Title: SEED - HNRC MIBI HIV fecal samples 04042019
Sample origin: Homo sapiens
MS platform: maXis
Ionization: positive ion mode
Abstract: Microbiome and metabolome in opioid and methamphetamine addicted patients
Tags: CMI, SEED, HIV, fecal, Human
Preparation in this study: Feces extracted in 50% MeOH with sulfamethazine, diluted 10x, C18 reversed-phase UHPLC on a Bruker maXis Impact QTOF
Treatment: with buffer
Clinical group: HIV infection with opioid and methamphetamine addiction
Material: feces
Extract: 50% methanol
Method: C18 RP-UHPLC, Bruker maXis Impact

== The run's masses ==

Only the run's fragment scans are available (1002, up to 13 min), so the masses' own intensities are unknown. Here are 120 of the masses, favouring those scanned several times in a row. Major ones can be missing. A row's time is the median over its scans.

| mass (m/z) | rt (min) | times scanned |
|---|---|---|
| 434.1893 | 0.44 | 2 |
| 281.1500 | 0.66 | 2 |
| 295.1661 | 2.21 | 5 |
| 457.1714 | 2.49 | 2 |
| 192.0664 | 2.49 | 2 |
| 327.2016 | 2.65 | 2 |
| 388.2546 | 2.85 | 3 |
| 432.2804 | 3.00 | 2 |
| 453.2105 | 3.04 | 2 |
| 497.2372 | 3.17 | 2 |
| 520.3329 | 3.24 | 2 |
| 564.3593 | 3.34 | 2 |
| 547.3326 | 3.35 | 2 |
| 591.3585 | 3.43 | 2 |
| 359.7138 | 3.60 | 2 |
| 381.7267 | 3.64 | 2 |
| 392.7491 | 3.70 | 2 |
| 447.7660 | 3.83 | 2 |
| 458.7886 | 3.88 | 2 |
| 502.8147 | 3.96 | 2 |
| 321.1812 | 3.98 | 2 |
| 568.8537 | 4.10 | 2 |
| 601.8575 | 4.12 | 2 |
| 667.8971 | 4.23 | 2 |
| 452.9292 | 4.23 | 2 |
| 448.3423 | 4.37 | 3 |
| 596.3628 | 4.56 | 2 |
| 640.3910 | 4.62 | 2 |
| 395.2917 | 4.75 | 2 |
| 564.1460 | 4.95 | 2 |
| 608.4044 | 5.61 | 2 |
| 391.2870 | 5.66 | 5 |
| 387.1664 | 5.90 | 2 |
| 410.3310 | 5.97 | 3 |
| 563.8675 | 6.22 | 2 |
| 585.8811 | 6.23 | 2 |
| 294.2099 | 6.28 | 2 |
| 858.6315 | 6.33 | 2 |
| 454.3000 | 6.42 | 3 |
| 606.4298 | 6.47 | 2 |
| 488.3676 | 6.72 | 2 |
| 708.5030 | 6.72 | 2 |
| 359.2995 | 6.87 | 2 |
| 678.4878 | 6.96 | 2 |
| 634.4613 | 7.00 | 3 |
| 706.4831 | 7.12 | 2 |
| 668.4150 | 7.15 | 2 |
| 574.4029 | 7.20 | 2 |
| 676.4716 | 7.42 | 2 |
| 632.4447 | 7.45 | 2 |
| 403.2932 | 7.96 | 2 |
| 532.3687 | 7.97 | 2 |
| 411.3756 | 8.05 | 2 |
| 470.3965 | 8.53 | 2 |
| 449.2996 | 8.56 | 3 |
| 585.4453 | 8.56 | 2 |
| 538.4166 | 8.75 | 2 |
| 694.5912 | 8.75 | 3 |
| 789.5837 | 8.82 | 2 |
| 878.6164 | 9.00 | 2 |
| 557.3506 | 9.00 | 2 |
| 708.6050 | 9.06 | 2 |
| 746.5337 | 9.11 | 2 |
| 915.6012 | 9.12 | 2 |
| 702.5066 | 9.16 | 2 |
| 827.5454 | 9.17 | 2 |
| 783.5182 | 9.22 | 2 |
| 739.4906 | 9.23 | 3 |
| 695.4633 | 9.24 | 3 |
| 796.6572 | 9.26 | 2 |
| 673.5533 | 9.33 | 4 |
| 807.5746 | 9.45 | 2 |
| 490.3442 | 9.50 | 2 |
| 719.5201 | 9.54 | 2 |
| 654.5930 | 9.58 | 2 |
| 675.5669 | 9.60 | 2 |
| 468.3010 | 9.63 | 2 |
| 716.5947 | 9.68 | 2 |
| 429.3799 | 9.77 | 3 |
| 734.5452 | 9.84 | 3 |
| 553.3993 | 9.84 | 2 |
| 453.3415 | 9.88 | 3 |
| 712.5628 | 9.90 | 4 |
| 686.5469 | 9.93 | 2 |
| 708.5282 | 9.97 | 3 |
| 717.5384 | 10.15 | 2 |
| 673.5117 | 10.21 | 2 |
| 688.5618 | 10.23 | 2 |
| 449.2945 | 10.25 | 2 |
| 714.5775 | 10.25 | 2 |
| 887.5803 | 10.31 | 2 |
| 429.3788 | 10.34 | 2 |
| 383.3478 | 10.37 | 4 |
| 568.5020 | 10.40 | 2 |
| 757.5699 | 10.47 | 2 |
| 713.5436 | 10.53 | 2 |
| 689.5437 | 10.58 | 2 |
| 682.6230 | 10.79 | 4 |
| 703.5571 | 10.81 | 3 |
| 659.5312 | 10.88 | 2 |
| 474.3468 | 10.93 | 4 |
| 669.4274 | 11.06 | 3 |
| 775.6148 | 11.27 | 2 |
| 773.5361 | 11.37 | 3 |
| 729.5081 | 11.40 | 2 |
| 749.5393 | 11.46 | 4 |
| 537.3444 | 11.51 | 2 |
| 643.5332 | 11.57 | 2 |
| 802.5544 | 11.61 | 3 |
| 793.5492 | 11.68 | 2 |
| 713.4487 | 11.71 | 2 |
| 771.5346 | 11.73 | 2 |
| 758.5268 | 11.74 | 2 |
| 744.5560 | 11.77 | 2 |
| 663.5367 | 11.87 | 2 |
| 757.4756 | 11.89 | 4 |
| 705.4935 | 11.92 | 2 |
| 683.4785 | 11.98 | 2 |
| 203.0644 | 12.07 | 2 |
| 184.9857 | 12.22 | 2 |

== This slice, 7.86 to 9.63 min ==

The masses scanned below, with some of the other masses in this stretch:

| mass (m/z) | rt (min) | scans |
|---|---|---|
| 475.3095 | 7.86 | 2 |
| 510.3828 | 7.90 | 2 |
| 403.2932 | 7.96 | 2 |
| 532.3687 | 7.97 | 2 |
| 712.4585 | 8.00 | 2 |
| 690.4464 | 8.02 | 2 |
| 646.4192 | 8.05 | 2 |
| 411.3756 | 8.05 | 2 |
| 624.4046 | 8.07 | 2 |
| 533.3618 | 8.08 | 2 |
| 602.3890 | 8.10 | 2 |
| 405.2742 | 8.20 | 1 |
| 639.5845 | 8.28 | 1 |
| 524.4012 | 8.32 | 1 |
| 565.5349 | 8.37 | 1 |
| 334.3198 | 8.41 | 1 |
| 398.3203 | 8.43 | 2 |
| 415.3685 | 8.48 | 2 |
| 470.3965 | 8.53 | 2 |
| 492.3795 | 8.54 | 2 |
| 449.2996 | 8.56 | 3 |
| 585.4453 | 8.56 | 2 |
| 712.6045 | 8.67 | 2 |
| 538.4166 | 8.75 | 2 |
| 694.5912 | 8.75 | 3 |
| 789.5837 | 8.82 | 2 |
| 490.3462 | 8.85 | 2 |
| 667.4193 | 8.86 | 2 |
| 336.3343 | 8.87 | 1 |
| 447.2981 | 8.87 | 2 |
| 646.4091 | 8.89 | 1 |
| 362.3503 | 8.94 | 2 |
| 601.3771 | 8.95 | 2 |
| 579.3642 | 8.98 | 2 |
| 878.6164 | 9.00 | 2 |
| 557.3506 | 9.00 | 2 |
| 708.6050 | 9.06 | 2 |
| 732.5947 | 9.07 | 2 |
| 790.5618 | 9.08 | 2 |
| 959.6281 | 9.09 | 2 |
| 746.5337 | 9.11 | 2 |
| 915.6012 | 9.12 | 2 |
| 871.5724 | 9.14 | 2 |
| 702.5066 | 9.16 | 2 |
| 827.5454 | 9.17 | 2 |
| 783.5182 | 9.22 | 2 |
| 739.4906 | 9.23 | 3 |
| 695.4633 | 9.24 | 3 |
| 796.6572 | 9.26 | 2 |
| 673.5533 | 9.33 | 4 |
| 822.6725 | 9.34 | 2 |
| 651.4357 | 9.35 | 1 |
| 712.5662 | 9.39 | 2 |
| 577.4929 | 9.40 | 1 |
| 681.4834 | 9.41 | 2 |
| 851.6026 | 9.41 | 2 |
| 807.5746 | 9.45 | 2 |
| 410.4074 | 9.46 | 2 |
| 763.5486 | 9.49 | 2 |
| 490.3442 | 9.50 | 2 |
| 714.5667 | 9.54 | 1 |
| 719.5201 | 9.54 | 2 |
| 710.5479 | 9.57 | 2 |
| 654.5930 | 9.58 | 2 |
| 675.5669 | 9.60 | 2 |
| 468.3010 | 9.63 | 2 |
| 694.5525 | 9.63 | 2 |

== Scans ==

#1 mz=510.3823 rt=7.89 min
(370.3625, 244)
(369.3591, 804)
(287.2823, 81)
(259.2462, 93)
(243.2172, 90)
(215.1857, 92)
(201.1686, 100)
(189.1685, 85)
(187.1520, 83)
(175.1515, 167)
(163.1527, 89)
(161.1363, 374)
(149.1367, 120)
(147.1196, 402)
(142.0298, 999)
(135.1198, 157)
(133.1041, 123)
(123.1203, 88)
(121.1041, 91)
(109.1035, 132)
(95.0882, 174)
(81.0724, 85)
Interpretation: Tentative formulas, best first: C26H56NO6S+, score 0.16.

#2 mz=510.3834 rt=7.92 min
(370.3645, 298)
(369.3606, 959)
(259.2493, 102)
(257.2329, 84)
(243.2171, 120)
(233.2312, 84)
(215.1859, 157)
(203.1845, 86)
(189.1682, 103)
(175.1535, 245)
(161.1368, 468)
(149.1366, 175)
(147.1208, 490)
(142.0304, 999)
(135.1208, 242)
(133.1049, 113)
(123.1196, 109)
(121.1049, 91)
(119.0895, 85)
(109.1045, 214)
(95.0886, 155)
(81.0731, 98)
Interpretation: Tentative formulas, best first: C26H56NO6S+, score 0.10.

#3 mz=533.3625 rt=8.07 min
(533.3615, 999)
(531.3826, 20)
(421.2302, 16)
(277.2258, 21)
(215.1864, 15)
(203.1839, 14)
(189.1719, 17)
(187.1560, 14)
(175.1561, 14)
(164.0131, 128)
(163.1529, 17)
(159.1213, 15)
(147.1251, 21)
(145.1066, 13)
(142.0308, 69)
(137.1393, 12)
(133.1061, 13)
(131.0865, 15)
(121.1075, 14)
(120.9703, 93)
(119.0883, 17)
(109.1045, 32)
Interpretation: By mass alone: 147.1251 C5H15N4O+, 131.0865 C10H11+.

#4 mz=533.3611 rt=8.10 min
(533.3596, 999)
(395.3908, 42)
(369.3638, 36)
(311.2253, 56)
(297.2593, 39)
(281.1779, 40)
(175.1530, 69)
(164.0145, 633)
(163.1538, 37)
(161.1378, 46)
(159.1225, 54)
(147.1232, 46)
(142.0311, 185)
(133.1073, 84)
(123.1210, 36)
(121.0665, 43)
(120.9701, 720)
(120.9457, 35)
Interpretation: By mass alone: 147.1232 C5H15N4O+. Tentative formulas, best first: C27H53N2O6S+, score 0.10.

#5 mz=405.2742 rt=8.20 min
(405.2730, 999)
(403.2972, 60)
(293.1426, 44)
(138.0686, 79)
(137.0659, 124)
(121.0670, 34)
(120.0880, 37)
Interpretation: Tentative composition C23H37N2O4+. This scan alone may not settle the call.

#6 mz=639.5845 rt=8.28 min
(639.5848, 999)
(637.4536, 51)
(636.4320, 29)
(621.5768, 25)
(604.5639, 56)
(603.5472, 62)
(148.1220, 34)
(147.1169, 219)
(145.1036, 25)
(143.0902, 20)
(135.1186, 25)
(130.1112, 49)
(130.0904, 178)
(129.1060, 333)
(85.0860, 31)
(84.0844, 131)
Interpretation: Likely formula C37H74N4O4 ([M+H]+, ion C37H75N4O4+).

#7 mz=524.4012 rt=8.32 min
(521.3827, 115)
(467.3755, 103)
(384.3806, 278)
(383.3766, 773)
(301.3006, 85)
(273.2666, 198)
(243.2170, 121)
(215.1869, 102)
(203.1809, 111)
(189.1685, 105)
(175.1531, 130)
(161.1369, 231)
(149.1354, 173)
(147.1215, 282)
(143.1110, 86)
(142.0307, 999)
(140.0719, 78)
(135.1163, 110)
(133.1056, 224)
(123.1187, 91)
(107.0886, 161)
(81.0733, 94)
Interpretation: By mass alone: 123.1187 C9H15+.

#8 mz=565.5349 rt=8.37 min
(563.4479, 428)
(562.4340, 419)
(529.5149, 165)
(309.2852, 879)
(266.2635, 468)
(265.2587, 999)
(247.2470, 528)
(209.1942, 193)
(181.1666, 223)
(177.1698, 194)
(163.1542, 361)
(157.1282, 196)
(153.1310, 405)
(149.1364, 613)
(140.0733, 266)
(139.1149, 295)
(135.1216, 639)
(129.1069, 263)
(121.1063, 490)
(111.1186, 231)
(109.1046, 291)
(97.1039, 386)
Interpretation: Neutral losses: 2 H2O to 529.5149. By mass alone: 111.1186 C8H15+.

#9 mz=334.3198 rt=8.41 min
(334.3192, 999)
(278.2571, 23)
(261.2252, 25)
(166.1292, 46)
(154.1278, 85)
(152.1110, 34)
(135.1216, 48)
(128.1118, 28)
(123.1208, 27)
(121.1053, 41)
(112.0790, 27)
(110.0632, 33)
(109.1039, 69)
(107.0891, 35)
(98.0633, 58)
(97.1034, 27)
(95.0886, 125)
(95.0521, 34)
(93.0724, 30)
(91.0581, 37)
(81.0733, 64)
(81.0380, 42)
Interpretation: Neutral losses: C4H8 to 278.2571.

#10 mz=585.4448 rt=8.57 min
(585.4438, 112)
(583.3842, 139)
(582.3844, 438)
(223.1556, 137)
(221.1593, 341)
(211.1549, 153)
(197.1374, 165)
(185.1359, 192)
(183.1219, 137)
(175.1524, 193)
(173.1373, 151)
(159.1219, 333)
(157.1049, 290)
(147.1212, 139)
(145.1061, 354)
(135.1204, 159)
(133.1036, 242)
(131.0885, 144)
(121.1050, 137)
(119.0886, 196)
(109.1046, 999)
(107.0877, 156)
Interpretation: No confident match or formula.

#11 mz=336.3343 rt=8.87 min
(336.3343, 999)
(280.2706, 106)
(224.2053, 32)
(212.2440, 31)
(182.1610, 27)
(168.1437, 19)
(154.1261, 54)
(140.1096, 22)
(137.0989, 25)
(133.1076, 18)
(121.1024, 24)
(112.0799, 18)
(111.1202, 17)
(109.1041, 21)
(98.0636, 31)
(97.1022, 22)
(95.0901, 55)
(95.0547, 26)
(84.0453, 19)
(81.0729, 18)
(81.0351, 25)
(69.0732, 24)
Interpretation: Neutral losses: C4H8 to 280.2706. By mass alone: 121.1024 C9H13+, 97.1022 C7H13+, 84.0453 C4H6NO+, 81.0351 C5H5O+. Possible markers: 84.0453 (glutamate or glutamine fragment).

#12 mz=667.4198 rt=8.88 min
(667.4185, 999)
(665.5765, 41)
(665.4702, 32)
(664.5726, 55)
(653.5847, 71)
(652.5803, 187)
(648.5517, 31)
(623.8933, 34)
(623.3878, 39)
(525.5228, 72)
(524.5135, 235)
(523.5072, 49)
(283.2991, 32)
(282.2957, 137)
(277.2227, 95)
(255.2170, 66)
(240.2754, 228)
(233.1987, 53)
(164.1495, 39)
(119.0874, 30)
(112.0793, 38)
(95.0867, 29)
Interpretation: Tentative composition C38H60NaO8+.

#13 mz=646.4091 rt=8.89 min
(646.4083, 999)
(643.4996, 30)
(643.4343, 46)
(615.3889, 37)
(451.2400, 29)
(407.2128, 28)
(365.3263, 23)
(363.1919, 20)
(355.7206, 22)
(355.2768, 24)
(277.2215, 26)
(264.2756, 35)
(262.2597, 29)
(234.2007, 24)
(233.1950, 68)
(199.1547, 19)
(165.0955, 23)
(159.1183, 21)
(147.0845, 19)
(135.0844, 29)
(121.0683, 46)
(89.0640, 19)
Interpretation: By mass alone: 159.1183 C12H15+.

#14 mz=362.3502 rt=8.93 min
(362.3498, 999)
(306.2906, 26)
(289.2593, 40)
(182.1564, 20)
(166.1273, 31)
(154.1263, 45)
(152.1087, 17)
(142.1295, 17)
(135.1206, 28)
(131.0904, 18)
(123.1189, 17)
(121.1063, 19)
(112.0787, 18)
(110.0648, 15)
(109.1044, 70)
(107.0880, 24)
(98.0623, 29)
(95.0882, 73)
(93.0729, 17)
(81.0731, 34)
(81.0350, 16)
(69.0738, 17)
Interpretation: By mass alone: 152.1087 C9H14NO+, 81.0350 C5H5O+.

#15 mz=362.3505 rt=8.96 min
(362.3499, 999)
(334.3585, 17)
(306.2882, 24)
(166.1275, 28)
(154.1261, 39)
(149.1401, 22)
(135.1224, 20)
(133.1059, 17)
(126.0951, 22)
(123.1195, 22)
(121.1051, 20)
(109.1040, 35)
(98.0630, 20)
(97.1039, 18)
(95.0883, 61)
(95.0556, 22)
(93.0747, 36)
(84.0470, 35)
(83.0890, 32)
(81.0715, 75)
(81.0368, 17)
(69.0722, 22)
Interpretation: Neutral losses: C4H8 to 306.2882. By mass alone: 149.1401 C5H17N4O+, 81.0715 C6H9+.

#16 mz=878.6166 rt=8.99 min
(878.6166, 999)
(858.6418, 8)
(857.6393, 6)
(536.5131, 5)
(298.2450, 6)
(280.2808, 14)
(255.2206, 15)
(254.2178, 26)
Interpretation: Tentative composition C46H88NO14+. This scan alone may not settle the call.

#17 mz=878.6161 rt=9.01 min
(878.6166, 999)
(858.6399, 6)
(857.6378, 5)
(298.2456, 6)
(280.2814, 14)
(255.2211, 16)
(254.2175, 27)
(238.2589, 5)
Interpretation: Tentative composition C46H88NO14+. This scan alone may not settle the call.

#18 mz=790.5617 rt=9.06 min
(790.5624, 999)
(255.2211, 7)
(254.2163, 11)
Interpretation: Tentative composition C42H81NO10P+. Confidence 0.86. Likely class: Glycerophospholipids. This scan alone may not settle the call.

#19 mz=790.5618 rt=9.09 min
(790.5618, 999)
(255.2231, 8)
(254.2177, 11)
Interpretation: Tentative composition C42H81NO10P+. Confidence 0.86. Likely class: Glycerophospholipids. This scan alone may not settle the call.

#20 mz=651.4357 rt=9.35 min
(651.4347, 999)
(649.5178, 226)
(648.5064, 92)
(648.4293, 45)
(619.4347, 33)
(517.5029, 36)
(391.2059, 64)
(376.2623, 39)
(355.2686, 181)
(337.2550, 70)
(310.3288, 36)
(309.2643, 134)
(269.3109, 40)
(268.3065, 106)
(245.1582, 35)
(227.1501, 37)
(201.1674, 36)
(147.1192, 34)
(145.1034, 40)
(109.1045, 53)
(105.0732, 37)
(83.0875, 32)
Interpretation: Unassigned.

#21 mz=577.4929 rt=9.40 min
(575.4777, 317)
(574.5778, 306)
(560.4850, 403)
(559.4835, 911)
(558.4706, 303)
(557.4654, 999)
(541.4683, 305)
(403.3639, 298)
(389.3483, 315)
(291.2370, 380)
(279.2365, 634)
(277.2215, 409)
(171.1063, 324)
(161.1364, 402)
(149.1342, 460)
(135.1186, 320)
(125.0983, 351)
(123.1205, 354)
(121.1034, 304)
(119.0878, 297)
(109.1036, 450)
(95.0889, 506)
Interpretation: Neutral losses: H2O to 559.4835. By mass alone: 149.1342 C11H17+, 135.1186 C10H15+.

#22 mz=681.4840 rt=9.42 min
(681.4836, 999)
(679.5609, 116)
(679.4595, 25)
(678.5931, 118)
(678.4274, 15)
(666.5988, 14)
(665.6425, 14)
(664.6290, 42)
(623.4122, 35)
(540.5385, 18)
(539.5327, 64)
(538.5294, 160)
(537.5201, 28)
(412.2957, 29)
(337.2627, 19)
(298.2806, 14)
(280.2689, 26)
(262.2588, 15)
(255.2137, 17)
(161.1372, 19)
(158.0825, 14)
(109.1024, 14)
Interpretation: By mass alone: 109.1024 C8H13+.

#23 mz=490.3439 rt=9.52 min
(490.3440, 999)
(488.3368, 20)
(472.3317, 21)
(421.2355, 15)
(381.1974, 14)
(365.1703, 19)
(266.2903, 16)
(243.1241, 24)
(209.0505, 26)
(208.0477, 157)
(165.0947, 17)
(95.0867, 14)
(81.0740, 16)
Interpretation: Neutral losses: H2O to 472.3317. By mass alone: 95.0867 C7H11+.

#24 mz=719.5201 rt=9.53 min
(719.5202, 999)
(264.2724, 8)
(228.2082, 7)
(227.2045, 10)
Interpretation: Tentative composition C44H72NaO6+. Another ion of the same compound would help confirm this.

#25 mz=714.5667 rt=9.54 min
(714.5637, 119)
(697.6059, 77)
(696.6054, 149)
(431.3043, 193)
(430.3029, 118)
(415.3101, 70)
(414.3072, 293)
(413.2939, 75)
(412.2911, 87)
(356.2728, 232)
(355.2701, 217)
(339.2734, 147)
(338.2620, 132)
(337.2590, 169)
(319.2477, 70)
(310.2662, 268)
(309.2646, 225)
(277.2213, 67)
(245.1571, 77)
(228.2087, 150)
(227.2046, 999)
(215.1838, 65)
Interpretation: Ion formula C44H76NO6+; adduct and structure open. This scan alone may not settle the call.

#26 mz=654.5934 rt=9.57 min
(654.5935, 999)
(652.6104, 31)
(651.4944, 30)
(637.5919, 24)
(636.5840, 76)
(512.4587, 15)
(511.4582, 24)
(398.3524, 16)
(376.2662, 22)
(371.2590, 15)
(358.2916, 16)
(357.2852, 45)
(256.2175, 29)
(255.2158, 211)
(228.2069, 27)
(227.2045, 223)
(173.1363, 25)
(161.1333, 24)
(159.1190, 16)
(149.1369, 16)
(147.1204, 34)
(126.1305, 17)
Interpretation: Neutral losses: H2O to 636.5840. By mass alone: 161.1333 C12H17+.

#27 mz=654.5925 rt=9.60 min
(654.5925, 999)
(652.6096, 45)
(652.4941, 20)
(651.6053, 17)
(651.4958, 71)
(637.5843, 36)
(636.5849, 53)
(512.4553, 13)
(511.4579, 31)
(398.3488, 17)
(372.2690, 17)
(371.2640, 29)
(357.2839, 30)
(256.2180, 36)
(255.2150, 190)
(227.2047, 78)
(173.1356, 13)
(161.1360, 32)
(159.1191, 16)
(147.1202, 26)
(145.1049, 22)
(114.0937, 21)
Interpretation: Neutral losses: H2O to 636.5849.

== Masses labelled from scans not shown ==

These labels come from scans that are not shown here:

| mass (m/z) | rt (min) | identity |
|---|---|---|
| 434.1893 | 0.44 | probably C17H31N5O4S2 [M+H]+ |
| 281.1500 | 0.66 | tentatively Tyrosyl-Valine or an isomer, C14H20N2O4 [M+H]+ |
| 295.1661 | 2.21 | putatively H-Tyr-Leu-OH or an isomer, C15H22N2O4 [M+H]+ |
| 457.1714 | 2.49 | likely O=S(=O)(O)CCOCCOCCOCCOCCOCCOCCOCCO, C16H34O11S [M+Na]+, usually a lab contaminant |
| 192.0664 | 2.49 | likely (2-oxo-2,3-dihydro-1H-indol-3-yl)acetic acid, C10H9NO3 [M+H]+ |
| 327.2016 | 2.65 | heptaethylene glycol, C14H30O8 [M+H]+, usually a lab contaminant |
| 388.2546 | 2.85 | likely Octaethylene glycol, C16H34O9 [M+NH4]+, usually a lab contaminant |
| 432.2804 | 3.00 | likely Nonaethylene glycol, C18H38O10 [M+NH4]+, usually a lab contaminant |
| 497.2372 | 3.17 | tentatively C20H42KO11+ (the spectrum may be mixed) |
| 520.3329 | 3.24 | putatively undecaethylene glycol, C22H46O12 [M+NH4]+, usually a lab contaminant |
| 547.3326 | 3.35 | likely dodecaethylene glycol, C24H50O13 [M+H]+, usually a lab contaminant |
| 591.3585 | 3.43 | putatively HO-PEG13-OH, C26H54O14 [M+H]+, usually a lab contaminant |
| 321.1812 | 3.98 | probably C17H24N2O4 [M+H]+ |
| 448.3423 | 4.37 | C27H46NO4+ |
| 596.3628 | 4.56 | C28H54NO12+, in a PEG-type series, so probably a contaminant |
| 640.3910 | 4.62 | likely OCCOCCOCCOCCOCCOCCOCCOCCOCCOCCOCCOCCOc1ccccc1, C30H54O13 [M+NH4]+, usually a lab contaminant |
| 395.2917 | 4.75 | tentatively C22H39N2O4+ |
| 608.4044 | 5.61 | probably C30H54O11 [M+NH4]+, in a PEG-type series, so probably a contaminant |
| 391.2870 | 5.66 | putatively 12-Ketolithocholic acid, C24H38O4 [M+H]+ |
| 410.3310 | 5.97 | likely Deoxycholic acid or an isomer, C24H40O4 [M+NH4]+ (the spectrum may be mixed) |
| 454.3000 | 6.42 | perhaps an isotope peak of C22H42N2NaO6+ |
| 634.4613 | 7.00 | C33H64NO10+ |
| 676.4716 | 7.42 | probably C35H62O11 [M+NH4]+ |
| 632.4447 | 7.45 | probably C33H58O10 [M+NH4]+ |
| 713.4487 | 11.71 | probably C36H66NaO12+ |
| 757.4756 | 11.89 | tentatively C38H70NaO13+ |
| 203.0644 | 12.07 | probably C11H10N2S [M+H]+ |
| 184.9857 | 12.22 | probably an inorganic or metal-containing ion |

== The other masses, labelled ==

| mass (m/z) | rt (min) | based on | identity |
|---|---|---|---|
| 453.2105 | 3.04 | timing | probably [M+K]+ of the molecule that gives 432.2804 (likely Nonaethylene glycol), usually a lab contaminant |
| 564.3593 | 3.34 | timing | probably [M+NH4]+ of the molecule that gives 547.3326 (likely dodecaethylene glycol), usually a lab contaminant |
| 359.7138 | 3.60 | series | probably an ethoxylated polymer, one of a series with steps of C2H4O |
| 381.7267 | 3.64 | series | probably an ethoxylated polymer, one of a series with steps of C2H4O |
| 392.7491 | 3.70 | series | probably an ethoxylated polymer, one of a series with steps of C2H4O |
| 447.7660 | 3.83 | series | probably an ethoxylated polymer, one of a series with steps of C2H4O |
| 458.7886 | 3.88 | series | probably an ethoxylated polymer, one of a series with steps of C2H4O |
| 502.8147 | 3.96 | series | probably an ethoxylated polymer, one of a series with steps of C2H4O |
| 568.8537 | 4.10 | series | probably an ethoxylated polymer, one of a series with steps of C2H4O |
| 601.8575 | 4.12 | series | probably an ethoxylated polymer, one of a series with steps of C2H4O |
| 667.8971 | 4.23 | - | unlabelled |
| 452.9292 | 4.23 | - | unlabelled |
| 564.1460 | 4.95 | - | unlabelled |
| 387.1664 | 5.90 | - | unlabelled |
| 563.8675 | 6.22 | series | probably an ethoxylated polymer, one of a series with steps of C2H4O |
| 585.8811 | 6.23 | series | probably an ethoxylated polymer, one of a series with steps of C2H4O |
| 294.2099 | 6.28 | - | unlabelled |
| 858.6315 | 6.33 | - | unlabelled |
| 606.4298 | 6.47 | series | probably an ethoxylated polymer, one of a series with steps of C2H4O |
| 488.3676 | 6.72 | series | probably an ethoxylated polymer, one of a series with steps of C2H4O |
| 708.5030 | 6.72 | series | probably an ethoxylated polymer, one of a series with steps of C2H4O |
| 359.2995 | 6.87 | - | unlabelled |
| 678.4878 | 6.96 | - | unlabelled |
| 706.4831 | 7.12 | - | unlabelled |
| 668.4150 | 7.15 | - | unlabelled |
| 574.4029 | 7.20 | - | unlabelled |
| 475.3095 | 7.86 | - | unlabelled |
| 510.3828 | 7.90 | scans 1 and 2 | unlabelled |
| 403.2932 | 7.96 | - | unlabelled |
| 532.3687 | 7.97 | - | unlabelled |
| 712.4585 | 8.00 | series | probably an ethoxylated polymer, one of a series with steps of C2H4O |
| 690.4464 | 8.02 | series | probably an ethoxylated polymer, one of a series with steps of C2H4O |
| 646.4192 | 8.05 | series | probably an ethoxylated polymer, one of a series with steps of C2H4O |
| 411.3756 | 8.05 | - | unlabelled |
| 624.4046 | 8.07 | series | probably an ethoxylated polymer, one of a series with steps of C2H4O |
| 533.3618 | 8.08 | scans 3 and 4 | unlabelled |
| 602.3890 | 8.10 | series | probably an ethoxylated polymer, one of a series with steps of C2H4O |
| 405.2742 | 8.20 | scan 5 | tentatively C23H37N2O4+ |
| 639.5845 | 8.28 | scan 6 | probably C37H74N4O4 [M+H]+ |
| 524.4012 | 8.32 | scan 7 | unlabelled |
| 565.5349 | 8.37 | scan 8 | unlabelled |
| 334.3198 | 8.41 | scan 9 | unlabelled |
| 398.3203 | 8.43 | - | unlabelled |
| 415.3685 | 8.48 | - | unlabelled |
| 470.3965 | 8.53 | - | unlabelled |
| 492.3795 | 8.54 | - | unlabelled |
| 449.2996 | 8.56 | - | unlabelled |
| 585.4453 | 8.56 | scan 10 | unlabelled |
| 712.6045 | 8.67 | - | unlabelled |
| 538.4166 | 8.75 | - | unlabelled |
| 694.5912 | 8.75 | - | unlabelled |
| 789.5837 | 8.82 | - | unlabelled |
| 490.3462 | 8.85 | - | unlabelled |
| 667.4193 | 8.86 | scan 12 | tentatively C38H60NaO8+ |
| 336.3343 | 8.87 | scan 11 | unlabelled |
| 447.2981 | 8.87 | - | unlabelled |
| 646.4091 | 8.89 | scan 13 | unlabelled |
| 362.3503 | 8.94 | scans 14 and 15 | unlabelled |
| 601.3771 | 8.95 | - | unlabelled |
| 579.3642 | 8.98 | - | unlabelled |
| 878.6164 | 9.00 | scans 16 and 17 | tentatively C46H88NO14+ |
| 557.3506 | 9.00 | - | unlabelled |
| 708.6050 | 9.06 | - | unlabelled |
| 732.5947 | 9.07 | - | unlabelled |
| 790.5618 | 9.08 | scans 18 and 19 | tentatively C42H81NO10P+ |
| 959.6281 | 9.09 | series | probably an ethoxylated polymer, one of a series with steps of C2H4O |
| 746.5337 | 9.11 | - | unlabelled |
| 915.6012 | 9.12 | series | probably an ethoxylated polymer, one of a series with steps of C2H4O |
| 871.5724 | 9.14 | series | probably an ethoxylated polymer, one of a series with steps of C2H4O |
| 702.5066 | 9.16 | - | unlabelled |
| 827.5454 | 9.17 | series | probably an ethoxylated polymer, one of a series with steps of C2H4O |
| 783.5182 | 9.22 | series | probably an ethoxylated polymer, one of a series with steps of C2H4O |
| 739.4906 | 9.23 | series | probably an ethoxylated polymer, one of a series with steps of C2H4O |
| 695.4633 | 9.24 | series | probably an ethoxylated polymer, one of a series with steps of C2H4O |
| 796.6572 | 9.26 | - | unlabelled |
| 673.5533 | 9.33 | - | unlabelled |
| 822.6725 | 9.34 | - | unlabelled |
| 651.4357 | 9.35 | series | probably an ethoxylated polymer, one of a series with steps of C2H4O |
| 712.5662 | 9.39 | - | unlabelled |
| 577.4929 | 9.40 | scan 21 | unlabelled |
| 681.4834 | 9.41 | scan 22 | unlabelled |
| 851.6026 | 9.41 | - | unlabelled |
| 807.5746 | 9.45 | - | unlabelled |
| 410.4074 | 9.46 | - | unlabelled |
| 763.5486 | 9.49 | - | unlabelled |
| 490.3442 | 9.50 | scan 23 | unlabelled |
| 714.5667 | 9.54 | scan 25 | probably C44H76NO6+ |
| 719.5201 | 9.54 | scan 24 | tentatively C44H72NaO6+ |
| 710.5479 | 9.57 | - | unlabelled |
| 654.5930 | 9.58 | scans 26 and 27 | unlabelled |
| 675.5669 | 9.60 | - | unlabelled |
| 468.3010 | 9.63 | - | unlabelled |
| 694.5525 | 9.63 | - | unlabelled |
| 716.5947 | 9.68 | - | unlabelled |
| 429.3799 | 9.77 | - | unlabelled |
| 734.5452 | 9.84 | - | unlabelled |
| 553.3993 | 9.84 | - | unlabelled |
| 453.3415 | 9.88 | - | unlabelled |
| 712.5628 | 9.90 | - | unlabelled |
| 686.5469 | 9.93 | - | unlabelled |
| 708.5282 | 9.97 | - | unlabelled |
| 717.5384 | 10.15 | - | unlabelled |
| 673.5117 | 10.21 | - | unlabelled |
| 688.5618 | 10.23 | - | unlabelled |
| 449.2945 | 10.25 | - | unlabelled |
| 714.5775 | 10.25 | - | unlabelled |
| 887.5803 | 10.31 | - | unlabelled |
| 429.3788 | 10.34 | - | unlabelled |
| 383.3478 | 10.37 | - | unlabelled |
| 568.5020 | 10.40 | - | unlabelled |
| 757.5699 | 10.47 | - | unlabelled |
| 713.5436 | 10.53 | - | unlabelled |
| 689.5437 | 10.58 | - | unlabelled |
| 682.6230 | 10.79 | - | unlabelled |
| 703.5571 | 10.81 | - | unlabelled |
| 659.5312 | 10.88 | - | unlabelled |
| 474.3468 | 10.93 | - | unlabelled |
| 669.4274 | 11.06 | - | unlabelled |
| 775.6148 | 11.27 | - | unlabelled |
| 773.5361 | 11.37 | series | probably an ethoxylated polymer, one of a series with steps of C2H4O |
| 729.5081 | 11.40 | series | probably an ethoxylated polymer, one of a series with steps of C2H4O |
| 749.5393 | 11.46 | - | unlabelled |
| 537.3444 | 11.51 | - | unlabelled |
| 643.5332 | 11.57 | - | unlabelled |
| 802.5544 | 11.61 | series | probably an ethoxylated polymer, one of a series with steps of C2H4O |
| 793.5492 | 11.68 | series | probably an ethoxylated polymer, one of a series with steps of C2H4O |
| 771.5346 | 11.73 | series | probably an ethoxylated polymer, one of a series with steps of C2H4O |
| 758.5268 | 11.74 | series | probably an ethoxylated polymer, one of a series with steps of C2H4O |
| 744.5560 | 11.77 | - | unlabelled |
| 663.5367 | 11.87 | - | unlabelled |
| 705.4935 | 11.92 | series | probably an ethoxylated polymer, one of a series with steps of C2H4O |
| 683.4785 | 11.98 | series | probably an ethoxylated polymer, one of a series with steps of C2H4O |

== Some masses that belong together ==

- At 3.00 min, 2 masses probably come from one molecule, likely Nonaethylene glycol (C18H38O10), usually a lab contaminant: 432.2804 [M+NH4]+ and 453.2105 [M+K]+.
- At 3.35 min, 2 masses probably come from one molecule, likely dodecaethylene glycol (C24H50O13), usually a lab contaminant: 547.3326 [M+H]+ and 564.3593 [M+NH4]+.